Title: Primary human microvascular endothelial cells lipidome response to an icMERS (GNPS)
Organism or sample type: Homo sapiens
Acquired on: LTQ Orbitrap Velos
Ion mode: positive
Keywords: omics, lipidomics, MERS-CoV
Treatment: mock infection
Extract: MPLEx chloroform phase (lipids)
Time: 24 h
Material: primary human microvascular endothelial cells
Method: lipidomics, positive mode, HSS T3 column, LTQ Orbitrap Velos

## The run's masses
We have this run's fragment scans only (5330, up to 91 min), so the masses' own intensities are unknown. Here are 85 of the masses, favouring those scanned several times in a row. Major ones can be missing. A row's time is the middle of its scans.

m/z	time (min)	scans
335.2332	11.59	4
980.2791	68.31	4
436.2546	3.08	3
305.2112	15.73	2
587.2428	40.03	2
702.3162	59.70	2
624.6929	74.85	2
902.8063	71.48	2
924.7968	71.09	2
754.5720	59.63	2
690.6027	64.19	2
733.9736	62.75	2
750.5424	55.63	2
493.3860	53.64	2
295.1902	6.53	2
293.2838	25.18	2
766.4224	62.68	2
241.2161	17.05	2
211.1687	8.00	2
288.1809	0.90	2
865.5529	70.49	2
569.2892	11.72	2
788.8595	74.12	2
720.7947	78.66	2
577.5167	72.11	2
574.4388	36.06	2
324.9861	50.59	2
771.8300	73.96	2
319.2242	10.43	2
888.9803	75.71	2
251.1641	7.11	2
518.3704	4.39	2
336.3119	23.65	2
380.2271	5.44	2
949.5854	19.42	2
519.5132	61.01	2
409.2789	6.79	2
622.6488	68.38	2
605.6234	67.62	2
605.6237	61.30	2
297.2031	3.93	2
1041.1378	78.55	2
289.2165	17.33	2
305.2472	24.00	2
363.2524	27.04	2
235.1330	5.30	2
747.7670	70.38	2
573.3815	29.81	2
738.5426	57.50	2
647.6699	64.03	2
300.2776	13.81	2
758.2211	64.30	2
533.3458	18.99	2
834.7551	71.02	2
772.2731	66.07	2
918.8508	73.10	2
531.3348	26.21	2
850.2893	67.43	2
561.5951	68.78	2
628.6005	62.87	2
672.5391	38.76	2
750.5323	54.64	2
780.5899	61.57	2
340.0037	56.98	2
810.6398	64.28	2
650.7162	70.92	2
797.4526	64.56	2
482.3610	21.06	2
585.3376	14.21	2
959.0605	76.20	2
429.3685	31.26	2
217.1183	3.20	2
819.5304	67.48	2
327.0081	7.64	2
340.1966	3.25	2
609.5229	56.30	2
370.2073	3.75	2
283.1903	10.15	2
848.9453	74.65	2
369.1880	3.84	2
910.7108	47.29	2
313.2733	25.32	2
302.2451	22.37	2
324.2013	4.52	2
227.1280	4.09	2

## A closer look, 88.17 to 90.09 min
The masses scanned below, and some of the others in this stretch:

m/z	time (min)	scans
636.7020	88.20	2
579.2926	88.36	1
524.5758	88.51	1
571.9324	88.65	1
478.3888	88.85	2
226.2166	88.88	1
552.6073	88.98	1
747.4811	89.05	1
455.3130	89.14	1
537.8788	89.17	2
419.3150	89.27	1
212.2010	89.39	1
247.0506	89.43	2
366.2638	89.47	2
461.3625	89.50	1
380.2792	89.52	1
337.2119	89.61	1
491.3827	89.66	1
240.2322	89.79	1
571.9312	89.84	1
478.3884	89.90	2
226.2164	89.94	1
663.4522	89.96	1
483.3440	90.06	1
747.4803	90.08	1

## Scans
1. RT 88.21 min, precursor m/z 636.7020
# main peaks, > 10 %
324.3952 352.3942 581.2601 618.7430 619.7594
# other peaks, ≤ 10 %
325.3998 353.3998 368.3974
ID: Likely inorganic or metal-containing ion.

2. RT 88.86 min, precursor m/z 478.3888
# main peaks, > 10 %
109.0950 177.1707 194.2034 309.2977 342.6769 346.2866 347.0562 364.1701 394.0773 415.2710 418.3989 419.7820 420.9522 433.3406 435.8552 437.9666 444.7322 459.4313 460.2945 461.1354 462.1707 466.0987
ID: Best ion formula, uncertain: C29H52NO4+. Some main peaks are unassigned, so the spectrum may be mixed.

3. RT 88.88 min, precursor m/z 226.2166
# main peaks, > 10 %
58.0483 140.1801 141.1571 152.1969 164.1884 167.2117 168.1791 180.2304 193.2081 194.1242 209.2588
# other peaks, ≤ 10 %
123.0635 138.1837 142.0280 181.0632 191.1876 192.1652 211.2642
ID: Best ion formula, uncertain: C14H28NO+. Another ion of the same compound would help confirm this. Some main peaks are unassigned, so the spectrum may be mixed.

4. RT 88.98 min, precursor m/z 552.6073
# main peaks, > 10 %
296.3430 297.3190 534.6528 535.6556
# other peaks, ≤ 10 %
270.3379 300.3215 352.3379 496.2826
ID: Best ion formula, uncertain: C37H78NO+. A better scan would help confirm this.

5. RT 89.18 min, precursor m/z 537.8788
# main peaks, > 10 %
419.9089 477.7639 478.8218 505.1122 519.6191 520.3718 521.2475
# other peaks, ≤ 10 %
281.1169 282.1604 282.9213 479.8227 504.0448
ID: Likely inorganic or metal-containing ion. A better scan would help confirm this.

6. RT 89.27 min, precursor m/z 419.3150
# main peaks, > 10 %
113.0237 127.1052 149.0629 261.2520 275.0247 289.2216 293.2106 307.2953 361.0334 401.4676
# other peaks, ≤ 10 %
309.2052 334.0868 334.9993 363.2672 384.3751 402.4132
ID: Best ion formula, uncertain: C26H43O4+. Some main peaks are unassigned, so the spectrum may be mixed.

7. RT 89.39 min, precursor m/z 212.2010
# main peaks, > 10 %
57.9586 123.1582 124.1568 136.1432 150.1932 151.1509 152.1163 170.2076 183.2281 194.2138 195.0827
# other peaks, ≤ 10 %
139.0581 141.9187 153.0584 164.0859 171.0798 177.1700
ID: Best ion formula, uncertain: C13H26NO+. A better scan would help confirm this. Some main peaks are unassigned, so the spectrum may be mixed.

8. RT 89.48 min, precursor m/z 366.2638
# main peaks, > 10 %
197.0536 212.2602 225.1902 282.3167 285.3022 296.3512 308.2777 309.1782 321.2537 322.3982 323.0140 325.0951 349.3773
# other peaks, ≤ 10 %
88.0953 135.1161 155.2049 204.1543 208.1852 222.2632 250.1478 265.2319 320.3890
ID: Best ion formula, uncertain: C21H36NO4+. Some main peaks are unassigned, so the spectrum may be mixed.

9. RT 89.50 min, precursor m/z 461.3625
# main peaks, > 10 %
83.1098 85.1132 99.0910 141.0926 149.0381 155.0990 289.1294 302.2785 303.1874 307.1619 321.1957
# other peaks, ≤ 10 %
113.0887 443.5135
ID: Best ion formula, uncertain: C29H49O4+. Another ion of the same compound would help confirm this. Some main peaks are unassigned, so the spectrum may be mixed.

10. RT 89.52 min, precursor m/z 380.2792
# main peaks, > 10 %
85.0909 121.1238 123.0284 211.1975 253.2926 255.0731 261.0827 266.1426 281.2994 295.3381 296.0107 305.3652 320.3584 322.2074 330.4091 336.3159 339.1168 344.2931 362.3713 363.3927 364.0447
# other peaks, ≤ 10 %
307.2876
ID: Best ion formula, uncertain: C22H38NO4+. Some main peaks are unassigned, so the spectrum may be mixed.

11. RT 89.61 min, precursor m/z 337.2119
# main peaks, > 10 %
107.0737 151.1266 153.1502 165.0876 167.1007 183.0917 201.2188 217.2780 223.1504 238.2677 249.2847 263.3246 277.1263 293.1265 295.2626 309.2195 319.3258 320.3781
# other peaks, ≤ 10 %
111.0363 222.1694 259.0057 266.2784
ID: Best ion formula, uncertain: C18H29N2O4+. Some main peaks are unassigned, so the spectrum may be mixed.

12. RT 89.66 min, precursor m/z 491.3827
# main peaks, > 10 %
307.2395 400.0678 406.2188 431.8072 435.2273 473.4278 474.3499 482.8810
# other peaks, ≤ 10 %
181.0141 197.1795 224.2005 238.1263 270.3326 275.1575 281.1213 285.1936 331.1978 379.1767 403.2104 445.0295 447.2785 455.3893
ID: Best ion formula, uncertain: C29H51N2O4+. A better scan would help confirm this. Some main peaks are unassigned, so the spectrum may be mixed.

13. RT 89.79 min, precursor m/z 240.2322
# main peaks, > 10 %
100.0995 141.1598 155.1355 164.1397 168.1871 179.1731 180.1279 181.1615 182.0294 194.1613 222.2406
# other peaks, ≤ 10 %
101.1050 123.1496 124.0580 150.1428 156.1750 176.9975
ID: Best ion formula, uncertain: C15H30NO+. A better scan would help confirm this. Some main peaks are unassigned, so the spectrum may be mixed.

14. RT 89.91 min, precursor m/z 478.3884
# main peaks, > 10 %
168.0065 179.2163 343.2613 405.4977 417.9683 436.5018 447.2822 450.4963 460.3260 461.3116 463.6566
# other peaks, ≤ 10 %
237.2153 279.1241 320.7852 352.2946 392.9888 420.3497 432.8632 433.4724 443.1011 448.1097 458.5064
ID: Best ion formula, uncertain: C29H52NO4+. Some main peaks are unassigned, so the spectrum may be mixed.

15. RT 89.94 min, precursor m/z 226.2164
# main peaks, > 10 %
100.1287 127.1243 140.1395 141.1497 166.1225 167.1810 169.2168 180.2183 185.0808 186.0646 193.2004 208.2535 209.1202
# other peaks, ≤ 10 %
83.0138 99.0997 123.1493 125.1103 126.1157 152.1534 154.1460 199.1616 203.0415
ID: Best ion formula, uncertain: C14H28NO+. Another ion of the same compound would help confirm this. Some main peaks are unassigned, so the spectrum may be mixed.

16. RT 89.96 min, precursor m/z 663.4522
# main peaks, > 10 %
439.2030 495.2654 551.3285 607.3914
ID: Likely Tris(2,4-di-tert-butylphenyl)phosphate, CC(C)(C)c1ccc(OP(=O)(Oc2ccc(C(C)(C)C)cc2C(C)(C)C)Oc2ccc(C(C)(C)C)cc2C(C)(C)C)c(C(C)(C)C)c1 or a close isomer (C42H63O4P, [M+H]+). Class: Organic phosphoric acids and derivatives.
Candidates for C42H63O4P [M+H]+, with the chance of each: Tris(2,4-di-tert-butylphenyl)phosphate, CC(C)(C)c1ccc(OP(=O)(Oc2ccc(C(C)(C)C)cc2C(C)(C)C)Oc2ccc(C(C)(C)C)cc2C(C)(C)C)c(C(C)(C)C)c1, p=43%; tris(3,5-ditert-butylphenyl) phosphate, CC(C)(C)c1cc(OP(=O)(Oc2cc(C(C)(C)C)cc(C(C)(C)C)c2)Oc2cc(C(C)(C)C)cc(C(C)(C)C)c2)cc(C(C)(C)C)c1, p=4%; none of these, p=53%
Fragment ions: 439.2030 C26H32O4P+; 495.2654 C30H40O4P+; 551.3285 C34H48O4P+; 607.3914 C38H56O4P+ loss of C4H8

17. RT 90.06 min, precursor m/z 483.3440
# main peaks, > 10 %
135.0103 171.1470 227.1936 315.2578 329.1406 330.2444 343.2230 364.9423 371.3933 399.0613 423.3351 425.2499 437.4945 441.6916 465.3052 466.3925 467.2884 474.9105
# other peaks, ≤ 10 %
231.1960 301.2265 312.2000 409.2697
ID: Composition C29H48NaO4+; not identified further. A better scan would help confirm this.

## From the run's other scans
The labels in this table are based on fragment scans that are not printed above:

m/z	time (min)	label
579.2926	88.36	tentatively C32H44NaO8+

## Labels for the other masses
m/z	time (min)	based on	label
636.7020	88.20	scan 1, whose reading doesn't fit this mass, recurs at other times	unlabelled (perhaps background, or a peak's tail)
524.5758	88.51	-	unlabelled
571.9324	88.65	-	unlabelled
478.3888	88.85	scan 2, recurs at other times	tentatively C29H52NO4+ (the spectrum may be mixed) (perhaps background, or a peak's tail)
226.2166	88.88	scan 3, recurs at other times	tentatively C14H28NO+ (the spectrum may be mixed) (perhaps background, or a peak's tail)
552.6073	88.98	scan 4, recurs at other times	tentatively C37H78NO+ (perhaps background, or a peak's tail)
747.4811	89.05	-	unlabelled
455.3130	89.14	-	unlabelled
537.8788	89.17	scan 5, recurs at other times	probably an inorganic or metal-containing ion (perhaps background, or a peak's tail)
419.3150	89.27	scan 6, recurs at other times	tentatively C26H43O4+ (the spectrum may be mixed) (perhaps background, or a peak's tail)
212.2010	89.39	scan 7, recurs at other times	tentatively C13H26NO+ (the spectrum may be mixed) (perhaps background, or a peak's tail)
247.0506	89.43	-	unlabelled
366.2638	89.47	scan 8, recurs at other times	tentatively C21H36NO4+ (the spectrum may be mixed) (perhaps background, or a peak's tail)
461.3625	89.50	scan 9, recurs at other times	tentatively C29H49O4+ (the spectrum may be mixed) (perhaps background, or a peak's tail)
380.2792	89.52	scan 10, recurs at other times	tentatively C22H38NO4+ (the spectrum may be mixed) (perhaps background, or a peak's tail)
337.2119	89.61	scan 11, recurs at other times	tentatively C18H29N2O4+ (the spectrum may be mixed) (perhaps background, or a peak's tail)
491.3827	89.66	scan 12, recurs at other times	tentatively C29H51N2O4+ (the spectrum may be mixed) (perhaps background, or a peak's tail)
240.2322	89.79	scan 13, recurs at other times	tentatively C15H30NO+ (the spectrum may be mixed) (perhaps background, or a peak's tail)
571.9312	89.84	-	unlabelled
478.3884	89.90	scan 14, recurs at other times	tentatively C29H52NO4+ (the spectrum may be mixed) (perhaps background, or a peak's tail)
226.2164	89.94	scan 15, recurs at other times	tentatively C14H28NO+ (the spectrum may be mixed) (perhaps background, or a peak's tail)
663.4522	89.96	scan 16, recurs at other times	likely Tris(2,4-di-tert-butylphenyl)phosphate or an isomer, C42H63O4P [M+H]+, usually a lab contaminant (perhaps background, or a peak's tail)
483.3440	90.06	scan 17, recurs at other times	probably C29H48NaO4+ (perhaps background, or a peak's tail)
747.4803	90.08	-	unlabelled